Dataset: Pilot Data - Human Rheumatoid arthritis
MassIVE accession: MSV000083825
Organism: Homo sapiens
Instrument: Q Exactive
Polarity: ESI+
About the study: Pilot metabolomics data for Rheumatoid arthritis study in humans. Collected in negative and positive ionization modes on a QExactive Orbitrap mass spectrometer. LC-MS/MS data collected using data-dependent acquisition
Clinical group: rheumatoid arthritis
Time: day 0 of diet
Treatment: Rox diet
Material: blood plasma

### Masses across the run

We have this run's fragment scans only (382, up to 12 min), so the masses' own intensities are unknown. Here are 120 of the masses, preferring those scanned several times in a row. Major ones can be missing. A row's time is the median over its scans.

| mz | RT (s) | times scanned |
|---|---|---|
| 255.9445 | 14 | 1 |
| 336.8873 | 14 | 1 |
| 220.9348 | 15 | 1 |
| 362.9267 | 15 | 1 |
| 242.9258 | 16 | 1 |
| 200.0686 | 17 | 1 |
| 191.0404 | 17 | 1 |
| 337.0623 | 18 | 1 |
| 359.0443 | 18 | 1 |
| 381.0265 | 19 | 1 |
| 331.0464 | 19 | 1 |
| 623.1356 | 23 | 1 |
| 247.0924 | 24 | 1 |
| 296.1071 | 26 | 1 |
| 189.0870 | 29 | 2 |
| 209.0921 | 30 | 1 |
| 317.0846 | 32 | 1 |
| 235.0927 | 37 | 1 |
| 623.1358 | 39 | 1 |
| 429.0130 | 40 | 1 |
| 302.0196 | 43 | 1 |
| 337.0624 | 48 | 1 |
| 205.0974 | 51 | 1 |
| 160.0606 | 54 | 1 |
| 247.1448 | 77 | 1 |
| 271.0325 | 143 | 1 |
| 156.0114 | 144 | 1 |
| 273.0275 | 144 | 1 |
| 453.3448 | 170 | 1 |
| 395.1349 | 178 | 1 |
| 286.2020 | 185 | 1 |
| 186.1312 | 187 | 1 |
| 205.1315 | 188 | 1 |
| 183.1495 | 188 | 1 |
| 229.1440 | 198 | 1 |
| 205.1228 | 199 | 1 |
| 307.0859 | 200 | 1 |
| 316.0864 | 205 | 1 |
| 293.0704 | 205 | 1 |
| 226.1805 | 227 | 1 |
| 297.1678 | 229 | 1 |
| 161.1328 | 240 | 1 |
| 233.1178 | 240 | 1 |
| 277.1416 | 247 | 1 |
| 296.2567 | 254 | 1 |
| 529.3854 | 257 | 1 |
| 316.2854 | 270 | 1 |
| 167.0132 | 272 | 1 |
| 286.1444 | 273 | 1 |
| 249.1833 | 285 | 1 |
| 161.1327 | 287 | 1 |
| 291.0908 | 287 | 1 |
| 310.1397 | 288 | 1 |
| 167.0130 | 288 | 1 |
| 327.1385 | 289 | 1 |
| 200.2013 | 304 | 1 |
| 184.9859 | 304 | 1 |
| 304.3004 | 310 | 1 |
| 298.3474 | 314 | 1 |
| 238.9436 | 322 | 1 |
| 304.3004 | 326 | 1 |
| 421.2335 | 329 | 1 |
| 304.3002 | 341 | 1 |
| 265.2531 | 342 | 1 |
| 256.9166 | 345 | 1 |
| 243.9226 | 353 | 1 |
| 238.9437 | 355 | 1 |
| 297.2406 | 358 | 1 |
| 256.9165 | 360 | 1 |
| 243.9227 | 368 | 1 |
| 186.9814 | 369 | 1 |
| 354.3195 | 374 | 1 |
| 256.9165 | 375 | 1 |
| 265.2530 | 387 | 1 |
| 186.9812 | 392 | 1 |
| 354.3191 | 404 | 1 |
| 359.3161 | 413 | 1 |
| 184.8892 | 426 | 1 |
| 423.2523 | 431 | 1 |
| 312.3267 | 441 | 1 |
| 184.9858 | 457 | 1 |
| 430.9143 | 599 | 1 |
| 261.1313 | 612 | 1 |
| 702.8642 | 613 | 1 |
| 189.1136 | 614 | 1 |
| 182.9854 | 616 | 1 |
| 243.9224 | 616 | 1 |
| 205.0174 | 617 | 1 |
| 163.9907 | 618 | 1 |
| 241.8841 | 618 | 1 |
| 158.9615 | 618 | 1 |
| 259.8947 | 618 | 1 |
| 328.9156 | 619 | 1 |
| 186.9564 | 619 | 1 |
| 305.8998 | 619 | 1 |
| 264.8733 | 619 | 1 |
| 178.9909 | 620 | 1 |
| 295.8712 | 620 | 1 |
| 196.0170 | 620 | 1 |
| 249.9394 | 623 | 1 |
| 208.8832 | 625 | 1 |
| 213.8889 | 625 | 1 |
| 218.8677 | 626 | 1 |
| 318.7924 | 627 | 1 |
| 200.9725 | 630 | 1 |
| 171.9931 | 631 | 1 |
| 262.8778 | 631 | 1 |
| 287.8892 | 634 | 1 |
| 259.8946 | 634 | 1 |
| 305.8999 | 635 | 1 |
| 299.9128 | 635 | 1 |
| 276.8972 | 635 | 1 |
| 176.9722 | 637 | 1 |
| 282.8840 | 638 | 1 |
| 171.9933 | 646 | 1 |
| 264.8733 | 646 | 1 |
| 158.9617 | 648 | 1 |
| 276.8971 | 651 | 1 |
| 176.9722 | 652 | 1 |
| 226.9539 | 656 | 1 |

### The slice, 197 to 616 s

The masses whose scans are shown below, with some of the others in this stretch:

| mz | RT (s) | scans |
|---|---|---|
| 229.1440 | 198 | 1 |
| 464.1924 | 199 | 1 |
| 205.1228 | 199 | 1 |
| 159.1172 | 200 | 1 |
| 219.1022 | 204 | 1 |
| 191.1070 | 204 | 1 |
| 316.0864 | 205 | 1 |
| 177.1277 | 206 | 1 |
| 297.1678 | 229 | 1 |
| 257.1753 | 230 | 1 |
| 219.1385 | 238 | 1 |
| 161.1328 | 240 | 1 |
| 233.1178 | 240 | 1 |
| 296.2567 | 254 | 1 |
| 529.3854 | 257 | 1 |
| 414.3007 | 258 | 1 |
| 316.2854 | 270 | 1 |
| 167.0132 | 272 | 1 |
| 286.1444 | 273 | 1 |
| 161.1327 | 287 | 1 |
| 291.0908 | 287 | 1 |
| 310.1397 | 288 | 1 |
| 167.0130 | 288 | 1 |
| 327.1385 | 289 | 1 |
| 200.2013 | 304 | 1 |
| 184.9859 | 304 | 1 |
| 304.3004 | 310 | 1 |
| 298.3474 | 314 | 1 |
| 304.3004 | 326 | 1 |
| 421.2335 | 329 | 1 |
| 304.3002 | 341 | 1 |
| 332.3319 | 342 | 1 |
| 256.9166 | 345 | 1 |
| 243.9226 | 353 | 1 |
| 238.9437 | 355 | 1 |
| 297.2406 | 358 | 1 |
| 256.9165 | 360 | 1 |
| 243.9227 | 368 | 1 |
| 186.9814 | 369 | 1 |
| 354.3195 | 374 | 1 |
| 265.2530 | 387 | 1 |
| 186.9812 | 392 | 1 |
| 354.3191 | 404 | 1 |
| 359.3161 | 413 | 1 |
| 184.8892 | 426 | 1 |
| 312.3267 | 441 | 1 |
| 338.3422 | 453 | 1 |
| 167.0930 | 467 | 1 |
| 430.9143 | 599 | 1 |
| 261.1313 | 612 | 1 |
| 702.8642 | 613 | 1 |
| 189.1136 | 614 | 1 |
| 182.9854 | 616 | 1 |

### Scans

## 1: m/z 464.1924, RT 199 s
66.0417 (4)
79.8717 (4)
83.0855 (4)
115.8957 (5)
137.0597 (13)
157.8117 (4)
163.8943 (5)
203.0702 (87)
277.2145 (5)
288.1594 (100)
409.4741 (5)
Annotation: Ion C23H30NO9+, likely [M+H]+ of C23H29NO9; structure open. Class: Organooxygen compounds.
Assigned peaks: 288.1594 = C17H22NO3+; 203.0702 = C12H11O3+; 137.0597 = C8H9O2+; 83.0855 = C6H11+
Possible structures for C23H29NO9 [M+H]+ (probability): 21% COc1cc(C=CC=CC(=O)N2CCCCC2)ccc1OC1OC(C(=O)O)C(O)C(O)C1O (in silico); 3% COc1ccc(C=CC=CC(=O)N2CCCCC2)cc1OC1OC(C(=O)O)C(O)C(O)C1O (in silico); 76% not listed

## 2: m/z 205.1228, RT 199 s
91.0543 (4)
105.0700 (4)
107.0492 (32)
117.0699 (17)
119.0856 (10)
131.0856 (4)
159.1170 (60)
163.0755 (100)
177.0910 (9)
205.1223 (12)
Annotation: Ion formula C13H17O2+; adduct and structure open.
Assigned peaks: 205.1223 = precursor; 177.0910 = C11H13O2+; 163.0755 = C10H11O2+; 159.1170 = C12H15+; 131.0856 = C10H11+; 119.0856 = C9H11+; 117.0699 = C9H9+; 107.0492 = C7H7O+; 91.0543 = C7H7+

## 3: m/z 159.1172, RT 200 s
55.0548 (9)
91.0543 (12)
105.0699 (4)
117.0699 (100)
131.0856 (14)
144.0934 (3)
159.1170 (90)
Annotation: Ion formula C12H15+; adduct and structure open. Possibly formed in the source.
Assigned peaks: 159.1170 = precursor; 131.0856 = C10H11+; 117.0699 = C9H9+; 91.0543 = C7H7+; 55.0548 = C4H7+

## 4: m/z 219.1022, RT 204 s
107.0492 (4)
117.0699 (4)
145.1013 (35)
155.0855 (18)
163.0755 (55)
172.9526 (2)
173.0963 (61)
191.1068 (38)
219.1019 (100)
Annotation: Ion formula C13H15O3+; adduct and structure open. Class: Phenylpropanoic acids.
Assigned peaks: 219.1019 = precursor; 191.1068 = C12H15O2+; 173.0963 = C12H13O+; 163.0755 = C10H11O2+; 155.0855 = C12H11+; 145.1013 = C11H13+; 117.0699 = C9H9+; 107.0492 = C7H7O+

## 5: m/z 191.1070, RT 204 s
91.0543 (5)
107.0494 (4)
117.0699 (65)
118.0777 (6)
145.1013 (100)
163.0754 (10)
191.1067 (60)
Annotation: Ion formula C12H15O2+; adduct and structure open. Possibly formed in the source.
Assigned peaks: 191.1067 = precursor; 163.0754 = C10H11O2+; 145.1013 = C11H13+; 117.0699 = C9H9+; 107.0494 = C7H7O+; 91.0543 = C7H7+

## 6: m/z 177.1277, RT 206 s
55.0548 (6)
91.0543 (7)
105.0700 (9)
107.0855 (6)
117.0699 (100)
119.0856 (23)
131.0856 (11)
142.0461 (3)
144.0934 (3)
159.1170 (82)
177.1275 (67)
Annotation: Ion formula C12H17O+; adduct and structure open.
Assigned peaks: 177.1275 = precursor; 159.1170 = C12H15+; 131.0856 = C10H11+; 119.0856 = C9H11+; 117.0699 = C9H9+; 107.0855 = C8H11+; 105.0700 = C8H9+; 91.0543 = C7H7+; 55.0548 = C4H7+

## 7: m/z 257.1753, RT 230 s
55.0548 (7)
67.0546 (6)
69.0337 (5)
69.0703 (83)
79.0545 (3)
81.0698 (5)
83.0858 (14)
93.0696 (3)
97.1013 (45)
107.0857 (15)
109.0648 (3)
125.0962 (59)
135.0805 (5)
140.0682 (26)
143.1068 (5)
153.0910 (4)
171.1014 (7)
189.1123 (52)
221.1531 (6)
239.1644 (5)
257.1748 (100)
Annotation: Ion formula C14H25O4+; adduct and structure open.
Assigned peaks: 257.1748 = precursor; 239.1644 = C14H23O3+; 221.1531 = C14H21O2+; 189.1123 = C9H17O4+; 171.1014 = C9H15O3+; 153.0910 = C9H13O2+; 143.1068 = C8H15O2+; 135.0805 = C9H11O+; 125.0962 = C8H13O+; 107.0857 = C8H11+; 97.1013 = C7H13+; 83.0858 = C6H11+; 81.0698 = C6H9+; 69.0703 = C5H9+; 69.0337 = C4H5O+; 67.0546 = C5H7+; 55.0548 = C4H7+

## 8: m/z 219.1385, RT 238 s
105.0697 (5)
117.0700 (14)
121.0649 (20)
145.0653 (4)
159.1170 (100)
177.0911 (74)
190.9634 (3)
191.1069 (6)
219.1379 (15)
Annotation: Ion formula C14H19O2+; adduct and structure open.
Assigned peaks: 219.1379 = precursor; 191.1069 = C12H15O2+; 177.0911 = C11H13O2+; 159.1170 = C12H15+; 145.0653 = C10H9O+; 121.0649 = C8H9O+; 117.0700 = C9H9+; 105.0697 = C8H9+

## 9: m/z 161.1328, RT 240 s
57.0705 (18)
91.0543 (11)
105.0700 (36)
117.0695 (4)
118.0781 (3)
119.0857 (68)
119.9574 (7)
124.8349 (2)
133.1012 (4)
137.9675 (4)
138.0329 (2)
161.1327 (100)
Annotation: Ion formula C12H17+; adduct and structure open. Class: Benzene and substituted derivatives.
Assigned peaks: 161.1327 = precursor; 133.1012 = C10H13+; 119.0857 = C9H11+; 117.0695 = C9H9+; 105.0700 = C8H9+; 91.0543 = C7H7+; 57.0705 = C4H9+

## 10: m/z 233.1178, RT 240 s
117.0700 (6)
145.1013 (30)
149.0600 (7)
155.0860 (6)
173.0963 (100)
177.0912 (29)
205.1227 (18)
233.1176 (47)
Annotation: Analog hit: Ibuprofen carboxy acid | CC(Cc1ccc(C(C)C(=O)O)cc1)C(=O)O | [M+H-H2O]+ | delta +14.0157 | +CH2. 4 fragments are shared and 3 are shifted. Ion formula C14H17O3+. Likely change: one more CH2 (methylated form or homolog).
Assigned peaks: 233.1176 = precursor; 205.1227 = C13H17O2+; 177.0912 = C11H13O2+; 173.0963 = C12H13O+; 155.0860 = C12H11+; 145.1013 = C11H13+; 117.0700 = C9H9+

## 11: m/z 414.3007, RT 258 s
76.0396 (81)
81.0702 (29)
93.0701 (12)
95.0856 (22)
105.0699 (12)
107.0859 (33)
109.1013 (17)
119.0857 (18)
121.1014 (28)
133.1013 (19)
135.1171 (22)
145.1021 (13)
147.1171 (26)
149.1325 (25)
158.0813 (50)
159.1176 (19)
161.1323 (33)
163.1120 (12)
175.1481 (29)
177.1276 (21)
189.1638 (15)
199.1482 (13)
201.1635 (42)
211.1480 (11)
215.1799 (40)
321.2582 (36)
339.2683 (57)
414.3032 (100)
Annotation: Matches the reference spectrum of Glycoursodeoxycholic acid. Formula C26H43NO5, ion [M+H-2H2O]+, structure CC(CCC(=O)NCC(=O)O)C1CCC2C3C(O)CC4CC(O)CCC4(C)C3CCC12C. The isomer glycodeoxycholic acid (CC(CCC(=O)NCC(=O)O)C1CCC2C3CCC4CC(O)CCC4(C)C3CC(O)C12C) fits about as well. Class: Lipids and lipid-like molecules / Steroids and steroid derivatives.
Assigned peaks: 414.3032 = precursor; 339.2683 = C24H35O+; 321.2582 = C24H33+; 215.1799 = C16H23+; 211.1480 = C16H19+; 201.1635 = C15H21+; 199.1482 = C15H19+; 189.1638 = C14H21+; 177.1276 = C12H17O+; 175.1481 = C13H19+; 163.1120 = C11H15O+; 161.1323 = C12H17+; 159.1176 = C12H15+; 158.0813 = C7H12NO3+; 149.1325 = C11H17+; 147.1171 = C11H15+; 145.1021 = C11H13+; 135.1171 = C10H15+; 133.1013 = C10H13+; 121.1014 = C9H13+; 119.0857 = C9H11+; 109.1013 = C8H13+; 107.0859 = C8H11+; 105.0699 = C8H9+; 95.0856 = C7H11+; 93.0701 = C7H9+; 81.0702 = C6H9+; 76.0396 = C2H6NO2+

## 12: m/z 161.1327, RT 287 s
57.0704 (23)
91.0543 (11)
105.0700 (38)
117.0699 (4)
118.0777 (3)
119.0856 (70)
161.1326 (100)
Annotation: Ion formula C12H17+; adduct and structure open. Class: Benzene and substituted derivatives.
Assigned peaks: 161.1326 = precursor; 119.0856 = C9H11+; 117.0699 = C9H9+; 105.0700 = C8H9+; 91.0543 = C7H7+; 57.0704 = C4H9+

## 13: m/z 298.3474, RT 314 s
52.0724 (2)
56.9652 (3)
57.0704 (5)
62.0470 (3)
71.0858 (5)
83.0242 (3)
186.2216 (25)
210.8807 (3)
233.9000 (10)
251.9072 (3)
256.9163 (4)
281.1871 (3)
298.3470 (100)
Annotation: Ion formula C20H44N+; adduct and structure open. Class: Organonitrogen compounds.
Assigned peaks: 298.3470 = precursor; 186.2216 = C12H28N+; 71.0858 = C5H11+; 57.0704 = C4H9+

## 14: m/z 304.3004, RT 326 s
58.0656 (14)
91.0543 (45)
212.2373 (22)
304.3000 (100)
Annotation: Ion formula C21H38N+; adduct and structure open. Class: Benzene and substituted derivatives.
Assigned peaks: 304.3000 = precursor; 212.2373 = C14H30N+; 91.0543 = C7H7+; 58.0656 = C3H8N+

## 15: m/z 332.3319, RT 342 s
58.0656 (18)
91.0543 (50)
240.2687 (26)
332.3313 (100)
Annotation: Ion formula C23H42N+; adduct and structure open. Class: Benzene and substituted derivatives.
Assigned peaks: 332.3313 = precursor; 240.2687 = C16H34N+; 91.0543 = C7H7+; 58.0656 = C3H8N+

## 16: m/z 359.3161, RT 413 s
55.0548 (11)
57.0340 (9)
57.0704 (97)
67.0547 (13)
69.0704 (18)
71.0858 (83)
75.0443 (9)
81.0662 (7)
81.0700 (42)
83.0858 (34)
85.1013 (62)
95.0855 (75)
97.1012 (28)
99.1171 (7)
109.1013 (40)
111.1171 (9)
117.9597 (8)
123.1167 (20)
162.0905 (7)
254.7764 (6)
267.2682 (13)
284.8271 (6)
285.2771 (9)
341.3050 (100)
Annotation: C21H42O4, seen as [M+H]+: MG 18:0. Branching and the place of the chain on the backbone are not determined.
Assigned peaks: 341.3050 = C21H41O3+; 267.2682 = C18H35O+; 123.1167 = C9H15+; 111.1171 = C8H15+; 109.1013 = C8H13+; 99.1171 = C7H15+; 97.1012 = C7H13+; 95.0855 = C7H11+; 85.1013 = C6H13+; 83.0858 = C6H11+; 81.0700 = C6H9+; 75.0443 = C3H7O2+; 71.0858 = C5H11+; 69.0704 = C5H9+; 67.0547 = C5H7+; 57.0704 = C4H9+; 57.0340 = C3H5O+; 55.0548 = C4H7+

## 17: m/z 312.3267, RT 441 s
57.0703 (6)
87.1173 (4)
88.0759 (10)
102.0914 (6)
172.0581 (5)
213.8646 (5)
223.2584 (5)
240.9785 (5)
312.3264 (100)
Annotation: Ion C20H42NO+, likely [M+H]+ of C20H41NO; structure open.
Assigned peaks: 312.3264 = precursor; 102.0914 = C5H12NO+; 88.0759 = C4H10NO+; 87.1173 = C6H15+; 57.0703 = C4H9+
Possible structures for C20H41NO [M+H]+ (probability): 45% 4-hexadecylmorpholine, CCCCCCCCCCCCCCCCN1CCOCC1; 6% Icosanamide, CCCCCCCCCCCCCCCCCCCC(N)=O; 49% not listed

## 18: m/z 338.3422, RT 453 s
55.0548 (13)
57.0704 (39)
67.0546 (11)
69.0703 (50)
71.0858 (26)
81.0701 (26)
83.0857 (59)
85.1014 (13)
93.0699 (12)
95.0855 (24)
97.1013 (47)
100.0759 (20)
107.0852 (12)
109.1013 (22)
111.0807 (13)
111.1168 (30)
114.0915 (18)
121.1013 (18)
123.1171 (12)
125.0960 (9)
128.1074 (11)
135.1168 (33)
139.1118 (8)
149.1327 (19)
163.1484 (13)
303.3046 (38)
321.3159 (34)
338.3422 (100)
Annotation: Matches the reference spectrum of FA 22:1 amide: C22H43NO, ion [M+H]+.
Assigned peaks: 338.3422 = precursor; 321.3159 = C22H41O+; 303.3046 = C22H39+; 163.1484 = C12H19+; 149.1327 = C11H17+; 139.1118 = C9H15O+; 135.1168 = C10H15+; 128.1074 = C7H14NO+; 125.0960 = C8H13O+; 123.1171 = C9H15+; 121.1013 = C9H13+; 114.0915 = C6H12NO+; 111.1168 = C8H15+; 111.0807 = C7H11O+; 109.1013 = C8H13+; 107.0852 = C8H11+; 100.0759 = C5H10NO+; 97.1013 = C7H13+; 95.0855 = C7H11+; 93.0699 = C7H9+; 85.1014 = C6H13+; 83.0857 = C6H11+; 81.0701 = C6H9+; 71.0858 = C5H11+; 69.0703 = C5H9+; 67.0546 = C5H7+; 57.0704 = C4H9+; 55.0548 = C4H7+

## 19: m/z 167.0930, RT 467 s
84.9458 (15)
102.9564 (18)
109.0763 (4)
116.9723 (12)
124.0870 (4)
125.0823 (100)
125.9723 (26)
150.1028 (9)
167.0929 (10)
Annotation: Ion formula C7H11N4O+; adduct and structure open.
Assigned peaks: 167.0929 = precursor; 125.0823 = C5H9N4+; 109.0763 = C6H9N2+
Possible structures for C7H10N4O [M+H]+ (probability): 9% CC(=O)Nc1nc(C)nc(C)n1 (in silico); 5% N-(4-amino-2-methylpyrimidin-5-yl)acetamide, CC(=O)Nc1cnc(C)nc1N; 5% N-(2-amino-6-methylpyrimidin-4-yl)acetamide, CC(=O)Nc1cc(C)nc(N)n1; 81% not listed

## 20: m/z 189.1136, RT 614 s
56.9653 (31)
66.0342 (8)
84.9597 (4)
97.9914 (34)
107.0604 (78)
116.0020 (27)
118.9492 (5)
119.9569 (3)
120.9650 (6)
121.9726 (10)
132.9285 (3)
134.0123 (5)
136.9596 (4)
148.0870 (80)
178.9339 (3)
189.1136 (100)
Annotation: Ion formula C10H13N4+; adduct and structure open.
Assigned peaks: 189.1136 = precursor; 148.0870 = C8H10N3+; 107.0604 = C6H7N2+; 66.0342 = C4H4N+

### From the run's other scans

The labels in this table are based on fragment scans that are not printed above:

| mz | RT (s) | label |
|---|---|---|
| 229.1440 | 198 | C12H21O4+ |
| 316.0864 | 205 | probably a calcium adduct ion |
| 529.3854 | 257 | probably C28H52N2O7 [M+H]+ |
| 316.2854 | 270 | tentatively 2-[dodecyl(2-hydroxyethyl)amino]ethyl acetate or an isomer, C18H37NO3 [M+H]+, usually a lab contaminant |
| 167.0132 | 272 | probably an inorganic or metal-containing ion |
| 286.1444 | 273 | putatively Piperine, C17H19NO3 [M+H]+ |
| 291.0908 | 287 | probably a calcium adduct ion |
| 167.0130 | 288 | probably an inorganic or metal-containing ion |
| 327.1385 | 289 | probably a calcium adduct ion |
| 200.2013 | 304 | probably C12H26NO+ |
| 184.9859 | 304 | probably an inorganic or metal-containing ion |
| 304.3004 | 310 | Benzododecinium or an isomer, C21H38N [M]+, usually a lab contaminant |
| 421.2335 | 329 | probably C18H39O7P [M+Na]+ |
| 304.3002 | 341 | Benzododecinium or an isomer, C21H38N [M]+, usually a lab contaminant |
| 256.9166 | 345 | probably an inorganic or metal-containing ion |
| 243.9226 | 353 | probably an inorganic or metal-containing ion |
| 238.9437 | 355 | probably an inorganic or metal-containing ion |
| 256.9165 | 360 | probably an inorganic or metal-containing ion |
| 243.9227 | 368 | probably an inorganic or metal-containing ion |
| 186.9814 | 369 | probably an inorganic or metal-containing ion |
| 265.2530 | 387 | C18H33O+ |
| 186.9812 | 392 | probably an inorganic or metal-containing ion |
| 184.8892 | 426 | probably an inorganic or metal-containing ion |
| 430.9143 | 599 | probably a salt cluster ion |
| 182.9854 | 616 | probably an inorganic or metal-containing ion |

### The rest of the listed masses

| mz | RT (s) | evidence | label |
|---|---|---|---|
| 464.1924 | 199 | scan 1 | probably C23H29NO9 [M+H]+ |
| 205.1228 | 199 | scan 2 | C13H17O2+ |
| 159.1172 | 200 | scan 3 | C12H15+ |
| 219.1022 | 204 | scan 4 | C13H15O3+ |
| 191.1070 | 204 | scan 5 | C12H15O2+ |
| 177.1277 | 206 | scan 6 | C12H17O+ |
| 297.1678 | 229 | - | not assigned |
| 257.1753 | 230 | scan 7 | C14H25O4+ |
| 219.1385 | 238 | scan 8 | C14H19O2+ |
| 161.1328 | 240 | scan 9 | C12H17+ |
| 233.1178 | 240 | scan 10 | C14H17O3+ |
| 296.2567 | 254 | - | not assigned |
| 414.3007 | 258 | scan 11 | putatively Glycoursodeoxycholic acid or an isomer, C26H43NO5 [M+H-2H2O]+ |
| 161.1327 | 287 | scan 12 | C12H17+ |
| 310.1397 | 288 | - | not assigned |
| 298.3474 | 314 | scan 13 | C20H44N+ |
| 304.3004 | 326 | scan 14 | C21H38N+ |
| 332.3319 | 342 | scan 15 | C23H42N+ |
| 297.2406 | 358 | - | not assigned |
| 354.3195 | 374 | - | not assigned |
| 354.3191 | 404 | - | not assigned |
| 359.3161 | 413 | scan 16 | putatively MG 18:0, C21H42O4 [M+H]+ |
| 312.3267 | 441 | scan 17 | probably C20H41NO [M+H]+ |
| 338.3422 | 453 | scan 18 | putatively FA 22:1 amide, C22H43NO [M+H]+, usually a lab contaminant |
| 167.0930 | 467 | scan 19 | C7H11N4O+ |
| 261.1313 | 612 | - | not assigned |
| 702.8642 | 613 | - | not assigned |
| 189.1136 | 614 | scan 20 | C10H13N4+ |